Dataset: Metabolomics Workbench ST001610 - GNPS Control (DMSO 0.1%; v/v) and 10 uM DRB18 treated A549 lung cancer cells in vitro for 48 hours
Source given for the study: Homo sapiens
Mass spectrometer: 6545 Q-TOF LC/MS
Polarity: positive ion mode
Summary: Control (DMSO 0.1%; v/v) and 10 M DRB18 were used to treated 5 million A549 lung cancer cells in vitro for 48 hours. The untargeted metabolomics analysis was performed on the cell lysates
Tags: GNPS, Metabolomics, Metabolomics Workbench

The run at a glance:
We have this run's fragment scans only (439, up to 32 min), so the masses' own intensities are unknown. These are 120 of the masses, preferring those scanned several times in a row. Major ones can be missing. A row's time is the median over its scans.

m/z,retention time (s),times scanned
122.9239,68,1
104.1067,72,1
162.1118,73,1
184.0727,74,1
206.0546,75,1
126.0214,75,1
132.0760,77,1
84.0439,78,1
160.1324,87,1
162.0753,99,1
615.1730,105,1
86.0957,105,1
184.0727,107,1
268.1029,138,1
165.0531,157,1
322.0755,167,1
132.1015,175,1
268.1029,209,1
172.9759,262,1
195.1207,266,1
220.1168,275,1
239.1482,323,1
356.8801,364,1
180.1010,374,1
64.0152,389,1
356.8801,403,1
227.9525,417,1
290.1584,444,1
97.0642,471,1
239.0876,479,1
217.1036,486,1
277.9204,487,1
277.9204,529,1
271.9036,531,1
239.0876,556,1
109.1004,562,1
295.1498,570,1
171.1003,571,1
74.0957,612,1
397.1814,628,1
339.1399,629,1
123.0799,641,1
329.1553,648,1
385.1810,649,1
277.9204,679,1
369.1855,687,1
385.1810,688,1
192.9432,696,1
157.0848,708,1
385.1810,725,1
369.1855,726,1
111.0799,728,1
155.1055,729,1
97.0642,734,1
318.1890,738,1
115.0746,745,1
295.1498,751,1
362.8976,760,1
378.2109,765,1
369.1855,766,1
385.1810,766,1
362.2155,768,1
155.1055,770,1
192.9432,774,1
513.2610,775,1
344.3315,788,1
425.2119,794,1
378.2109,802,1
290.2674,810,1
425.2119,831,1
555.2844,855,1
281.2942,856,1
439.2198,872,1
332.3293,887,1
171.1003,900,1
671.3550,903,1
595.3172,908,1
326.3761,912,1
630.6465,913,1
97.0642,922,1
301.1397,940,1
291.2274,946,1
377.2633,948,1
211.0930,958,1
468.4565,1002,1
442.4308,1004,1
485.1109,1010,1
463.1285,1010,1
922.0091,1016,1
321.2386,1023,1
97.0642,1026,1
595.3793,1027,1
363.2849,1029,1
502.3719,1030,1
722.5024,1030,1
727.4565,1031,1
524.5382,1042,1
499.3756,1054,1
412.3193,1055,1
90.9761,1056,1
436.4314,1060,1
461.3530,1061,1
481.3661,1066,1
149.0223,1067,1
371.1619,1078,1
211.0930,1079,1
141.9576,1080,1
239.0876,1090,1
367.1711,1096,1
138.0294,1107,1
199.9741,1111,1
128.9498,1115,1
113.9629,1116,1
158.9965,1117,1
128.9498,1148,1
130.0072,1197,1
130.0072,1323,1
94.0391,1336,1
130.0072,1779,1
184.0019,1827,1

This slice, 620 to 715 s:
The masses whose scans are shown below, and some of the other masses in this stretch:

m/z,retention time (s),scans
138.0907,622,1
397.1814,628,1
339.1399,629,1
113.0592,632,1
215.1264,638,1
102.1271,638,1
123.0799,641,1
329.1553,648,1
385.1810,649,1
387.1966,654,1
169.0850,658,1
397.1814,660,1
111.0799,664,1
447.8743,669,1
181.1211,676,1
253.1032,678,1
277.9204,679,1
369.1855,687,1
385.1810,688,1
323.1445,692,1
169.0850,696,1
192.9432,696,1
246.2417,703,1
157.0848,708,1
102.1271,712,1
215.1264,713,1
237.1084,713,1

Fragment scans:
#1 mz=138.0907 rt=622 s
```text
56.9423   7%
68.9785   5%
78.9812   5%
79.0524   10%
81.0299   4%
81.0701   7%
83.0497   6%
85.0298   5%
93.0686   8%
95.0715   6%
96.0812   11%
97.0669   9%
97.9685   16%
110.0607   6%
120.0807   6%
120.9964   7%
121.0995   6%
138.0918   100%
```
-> Losses from the precursor: H2O to 120.0807, CH3NO to 93.0686. Fragments with one fitting formula: 120.0807 C8H10N+, 110.0607 C6H8NO+, 96.0812 C6H10N+, 83.0497 C5H7O+, 81.0701 C6H9+. No confident formula. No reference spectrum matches.

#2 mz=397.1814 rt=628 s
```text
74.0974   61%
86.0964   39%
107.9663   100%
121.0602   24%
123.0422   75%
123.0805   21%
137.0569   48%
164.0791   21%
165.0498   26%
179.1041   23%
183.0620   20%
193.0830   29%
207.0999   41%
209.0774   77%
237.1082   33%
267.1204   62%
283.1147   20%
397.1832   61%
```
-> Fragments with one fitting formula: 86.0964 C5H12N+. No confident formula. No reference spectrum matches.

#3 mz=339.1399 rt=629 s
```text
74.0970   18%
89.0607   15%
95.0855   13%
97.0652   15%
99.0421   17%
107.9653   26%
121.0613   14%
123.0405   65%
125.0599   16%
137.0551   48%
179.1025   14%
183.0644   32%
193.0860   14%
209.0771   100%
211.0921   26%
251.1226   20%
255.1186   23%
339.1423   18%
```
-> Fragments with one fitting formula: 125.0599 C7H9O2+, 97.0652 C6H9O+, 95.0855 C7H11+, 74.0970 C4H12N+. No confident formula. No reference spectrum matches.

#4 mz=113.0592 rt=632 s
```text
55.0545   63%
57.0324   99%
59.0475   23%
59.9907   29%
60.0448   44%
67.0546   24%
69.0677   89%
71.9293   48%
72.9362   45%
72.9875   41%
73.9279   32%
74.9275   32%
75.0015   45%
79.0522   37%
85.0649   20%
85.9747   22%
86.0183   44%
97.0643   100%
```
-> Best ion formula, uncertain: C6H9O2+. The call may need more than this one scan. Some main peaks are unassigned, so the spectrum may be mixed.

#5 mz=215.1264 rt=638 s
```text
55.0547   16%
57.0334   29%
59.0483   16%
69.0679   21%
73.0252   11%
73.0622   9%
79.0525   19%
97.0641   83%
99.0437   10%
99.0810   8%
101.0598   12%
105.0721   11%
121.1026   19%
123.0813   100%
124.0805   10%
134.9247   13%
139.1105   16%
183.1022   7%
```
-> Losses from the precursor: C6H10O4 to 69.0679. Fragments with one fitting formula: 101.0598 C5H9O2+, 99.0810 C6H11O+, 59.0483 C3H7O+, 57.0334 C3H5O+, 55.0547 C4H7+. No confident formula. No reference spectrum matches.

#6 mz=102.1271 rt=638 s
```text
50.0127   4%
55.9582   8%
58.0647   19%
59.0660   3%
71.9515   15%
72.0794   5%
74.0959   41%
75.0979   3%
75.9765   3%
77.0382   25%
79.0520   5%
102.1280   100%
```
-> Likely formula C6H15N ([M+H]+, ion C6H16N+). (p = 0.89). Class: Organonitrogen compounds.
Candidates for C6H15N [M+H]+, with the chance of each: 11% Triethylamine, CCN(CC)CC; 11% hexylamine, CCCCCCN; 5% 1,3-Dimethylbutylamine, CC(C)CC(C)N; 4% butan-2-yl-methanidyl-methylazanium, [CH2-][NH+](C)C(C)CC; 69% none of these
Annotated peaks: 58.0647: C3H8N+ (loss of C3H8); 74.0959: C4H12N+ (loss of C2H4); 102.1280: precursor

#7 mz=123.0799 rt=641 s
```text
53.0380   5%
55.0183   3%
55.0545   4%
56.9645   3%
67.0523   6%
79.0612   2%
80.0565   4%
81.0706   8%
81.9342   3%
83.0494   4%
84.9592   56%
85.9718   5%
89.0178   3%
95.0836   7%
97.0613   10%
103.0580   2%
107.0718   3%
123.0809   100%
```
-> Best ion formula, uncertain: C8H11O+. This scan alone may not settle the call.

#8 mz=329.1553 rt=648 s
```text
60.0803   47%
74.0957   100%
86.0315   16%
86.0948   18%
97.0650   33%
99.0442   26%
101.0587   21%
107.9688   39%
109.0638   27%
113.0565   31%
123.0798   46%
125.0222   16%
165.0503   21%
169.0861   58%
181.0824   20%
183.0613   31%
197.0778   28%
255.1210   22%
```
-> Fragments with one fitting formula: 99.0442 C5H7O2+, 97.0650 C6H9O+, 74.0957 C4H12N+, 60.0803 C3H10N+. No confident formula. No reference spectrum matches.

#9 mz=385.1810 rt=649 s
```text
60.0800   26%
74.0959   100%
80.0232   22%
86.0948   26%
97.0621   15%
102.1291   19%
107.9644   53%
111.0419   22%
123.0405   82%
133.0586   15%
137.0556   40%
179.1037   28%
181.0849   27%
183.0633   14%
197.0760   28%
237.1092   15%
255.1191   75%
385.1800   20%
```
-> Fragments with one fitting formula: 80.0232 C3H2N3+, 74.0959 C4H12N+, 60.0800 C3H10N+. No confident formula. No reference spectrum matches.

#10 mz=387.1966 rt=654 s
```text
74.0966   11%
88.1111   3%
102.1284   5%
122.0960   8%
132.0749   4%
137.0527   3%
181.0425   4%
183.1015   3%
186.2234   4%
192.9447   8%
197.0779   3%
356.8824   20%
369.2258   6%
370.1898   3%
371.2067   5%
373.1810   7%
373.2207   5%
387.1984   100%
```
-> Fragments with one fitting formula: 122.0960 C8H12N+, 102.1284 C6H16N+, 88.1111 C5H14N+, 74.0966 C4H12N+. No confident formula. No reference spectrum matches.

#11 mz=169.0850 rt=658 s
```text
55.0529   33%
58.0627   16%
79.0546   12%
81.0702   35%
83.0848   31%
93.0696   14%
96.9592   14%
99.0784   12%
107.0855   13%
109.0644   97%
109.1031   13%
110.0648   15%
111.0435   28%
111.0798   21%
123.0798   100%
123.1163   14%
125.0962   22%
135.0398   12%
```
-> Losses from the precursor: CH2O2 to 123.0798, C3H2O3 to 83.0848. Fragments with one fitting formula: 125.0962 C8H13O+, 107.0855 C8H11+, 93.0696 C7H9+, 83.0848 C6H11+, 81.0702 C6H9+, 79.0546 C6H7+. No confident formula. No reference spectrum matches.

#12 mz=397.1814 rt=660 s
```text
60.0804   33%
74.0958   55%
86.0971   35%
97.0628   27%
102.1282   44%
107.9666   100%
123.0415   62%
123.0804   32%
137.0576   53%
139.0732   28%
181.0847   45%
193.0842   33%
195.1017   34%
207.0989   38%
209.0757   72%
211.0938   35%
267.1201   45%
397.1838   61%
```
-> Fragments with one fitting formula: 102.1282 C6H16N+, 86.0971 C5H12N+, 74.0958 C4H12N+, 60.0804 C3H10N+. No confident formula. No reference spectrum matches.

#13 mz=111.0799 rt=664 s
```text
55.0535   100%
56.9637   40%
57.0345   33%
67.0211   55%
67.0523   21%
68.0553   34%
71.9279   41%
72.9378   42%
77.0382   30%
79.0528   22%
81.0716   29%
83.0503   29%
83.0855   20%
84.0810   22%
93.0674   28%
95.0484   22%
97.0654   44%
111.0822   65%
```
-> Losses from the precursor: CO to 83.0855, CH4O to 79.0528. Fragments with one fitting formula: 97.0654 C6H9O+, 83.0855 C6H11+, 55.0535 C4H7+. No confident formula. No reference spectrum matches.

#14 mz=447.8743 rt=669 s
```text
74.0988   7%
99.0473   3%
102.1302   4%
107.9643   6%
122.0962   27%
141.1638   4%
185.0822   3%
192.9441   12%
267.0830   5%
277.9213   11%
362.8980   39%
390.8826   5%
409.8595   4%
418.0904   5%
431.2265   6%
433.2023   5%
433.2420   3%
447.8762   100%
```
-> Fragments with one fitting formula: 141.1638 C10H21+, 122.0962 C8H12N+. No confident formula. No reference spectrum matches.

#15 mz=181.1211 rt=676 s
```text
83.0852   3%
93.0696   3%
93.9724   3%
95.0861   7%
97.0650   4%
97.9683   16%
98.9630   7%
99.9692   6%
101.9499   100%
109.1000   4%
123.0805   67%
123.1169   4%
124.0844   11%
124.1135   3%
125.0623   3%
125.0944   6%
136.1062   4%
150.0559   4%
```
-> Best ion formula, uncertain: C9H18NaO2+. Some main peaks are unassigned, so the spectrum may be mixed.

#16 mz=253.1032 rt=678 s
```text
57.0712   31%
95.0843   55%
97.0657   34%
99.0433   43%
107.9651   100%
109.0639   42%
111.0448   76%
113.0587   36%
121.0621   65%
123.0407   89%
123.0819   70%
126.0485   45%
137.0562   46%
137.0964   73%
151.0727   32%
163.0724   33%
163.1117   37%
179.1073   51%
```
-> Fragments with one fitting formula: 137.0964 C9H13O+, 111.0448 C6H7O2+. No confident formula. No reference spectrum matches.

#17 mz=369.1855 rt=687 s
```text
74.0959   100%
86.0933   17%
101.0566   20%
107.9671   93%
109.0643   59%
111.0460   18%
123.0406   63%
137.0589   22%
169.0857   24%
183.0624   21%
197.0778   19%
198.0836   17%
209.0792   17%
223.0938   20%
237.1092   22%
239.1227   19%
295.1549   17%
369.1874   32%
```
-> Fragments with one fitting formula: 74.0959 C4H12N+. No confident formula. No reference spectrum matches.

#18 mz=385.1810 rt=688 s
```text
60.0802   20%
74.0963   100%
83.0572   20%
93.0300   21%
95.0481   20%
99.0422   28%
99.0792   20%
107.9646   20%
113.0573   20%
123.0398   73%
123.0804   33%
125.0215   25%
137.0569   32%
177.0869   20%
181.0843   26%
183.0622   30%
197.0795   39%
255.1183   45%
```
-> Fragments with one fitting formula: 74.0963 C4H12N+, 60.0802 C3H10N+. No confident formula. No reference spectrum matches.

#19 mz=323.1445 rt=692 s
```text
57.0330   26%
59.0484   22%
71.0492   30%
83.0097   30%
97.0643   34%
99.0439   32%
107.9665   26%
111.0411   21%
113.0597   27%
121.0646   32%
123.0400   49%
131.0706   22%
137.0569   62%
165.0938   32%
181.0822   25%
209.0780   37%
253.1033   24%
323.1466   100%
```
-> Fragments with one fitting formula: 131.0706 C6H11O3+, 59.0484 C3H7O+, 57.0330 C3H5O+. No confident formula. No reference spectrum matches.

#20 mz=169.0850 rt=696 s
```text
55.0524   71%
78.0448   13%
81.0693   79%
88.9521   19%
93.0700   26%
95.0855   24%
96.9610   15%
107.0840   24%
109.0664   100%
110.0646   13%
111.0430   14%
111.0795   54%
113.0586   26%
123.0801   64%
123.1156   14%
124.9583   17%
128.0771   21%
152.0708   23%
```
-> Fragments with one fitting formula: 95.0855 C7H11+, 93.0700 C7H9+, 81.0693 C6H9+. No confident formula. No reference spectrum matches.

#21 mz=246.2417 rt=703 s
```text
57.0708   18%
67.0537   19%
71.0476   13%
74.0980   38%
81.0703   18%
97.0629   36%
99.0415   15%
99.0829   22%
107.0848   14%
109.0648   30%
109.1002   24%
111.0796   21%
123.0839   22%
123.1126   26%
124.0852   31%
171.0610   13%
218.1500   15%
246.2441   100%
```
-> Best ion formula, uncertain: C14H32NO2+. This scan alone may not settle the call. Some main peaks are unassigned, so the spectrum may be mixed.

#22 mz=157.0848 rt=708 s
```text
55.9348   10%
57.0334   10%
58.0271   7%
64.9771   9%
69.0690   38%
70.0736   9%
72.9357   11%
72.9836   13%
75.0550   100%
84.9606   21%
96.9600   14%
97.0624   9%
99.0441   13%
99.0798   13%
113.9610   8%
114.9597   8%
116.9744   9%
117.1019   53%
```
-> Fragments with one fitting formula: 69.0690 C5H9+, 57.0334 C3H5O+. No confident formula. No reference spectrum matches.

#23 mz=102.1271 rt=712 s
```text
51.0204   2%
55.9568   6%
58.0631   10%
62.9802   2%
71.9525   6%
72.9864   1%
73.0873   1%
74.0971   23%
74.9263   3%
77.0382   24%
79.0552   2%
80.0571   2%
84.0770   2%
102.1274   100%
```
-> Fragments with one fitting formula: 74.0971 C4H12N+. No confident formula. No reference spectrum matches.

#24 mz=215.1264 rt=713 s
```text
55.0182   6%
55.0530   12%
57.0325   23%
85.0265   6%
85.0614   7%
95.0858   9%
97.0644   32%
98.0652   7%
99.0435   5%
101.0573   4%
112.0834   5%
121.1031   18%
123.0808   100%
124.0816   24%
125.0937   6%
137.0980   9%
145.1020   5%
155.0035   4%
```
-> Fragments with one fitting formula: 123.0808 C8H11O+, 95.0858 C7H11+, 57.0325 C3H5O+, 55.0182 C3H3O+. No confident formula. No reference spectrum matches.

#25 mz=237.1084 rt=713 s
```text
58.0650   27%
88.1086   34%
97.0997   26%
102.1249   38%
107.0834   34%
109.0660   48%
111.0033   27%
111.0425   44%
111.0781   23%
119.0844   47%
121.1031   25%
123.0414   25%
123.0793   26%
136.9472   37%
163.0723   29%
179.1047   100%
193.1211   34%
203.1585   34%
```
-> Fragments with one fitting formula: 58.0650 C3H8N+. No confident formula. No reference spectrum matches.

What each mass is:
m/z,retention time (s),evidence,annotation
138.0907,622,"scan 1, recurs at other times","unknown (perhaps background, or a peak's tail)"
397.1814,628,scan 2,unknown
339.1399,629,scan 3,unknown
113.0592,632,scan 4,tentatively C6H9O2+ (the spectrum may be mixed)
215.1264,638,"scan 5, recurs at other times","unknown (perhaps background, or a peak's tail)"
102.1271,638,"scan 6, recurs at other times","probably C6H15N [M+H]+ (perhaps background, or a peak's tail)"
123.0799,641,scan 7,tentatively C8H11O+
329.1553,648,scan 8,unknown
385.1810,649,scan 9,unknown
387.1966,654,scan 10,unknown
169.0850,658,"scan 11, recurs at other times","unknown (perhaps background, or a peak's tail)"
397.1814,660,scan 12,unknown
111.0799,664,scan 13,unknown
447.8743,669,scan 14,unknown
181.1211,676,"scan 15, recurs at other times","tentatively C9H18NaO2+ (the spectrum may be mixed) (perhaps background, or a peak's tail)"
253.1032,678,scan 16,unknown
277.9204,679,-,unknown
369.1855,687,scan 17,unknown
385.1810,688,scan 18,unknown
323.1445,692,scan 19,unknown
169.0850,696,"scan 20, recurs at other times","unknown (perhaps background, or a peak's tail)"
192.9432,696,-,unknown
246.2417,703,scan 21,tentatively C14H32NO2+ (the spectrum may be mixed)
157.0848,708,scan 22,unknown
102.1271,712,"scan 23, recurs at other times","unknown (perhaps background, or a peak's tail)"
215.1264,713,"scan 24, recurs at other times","unknown (perhaps background, or a peak's tail)"
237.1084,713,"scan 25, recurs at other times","unknown (perhaps background, or a peak's tail)"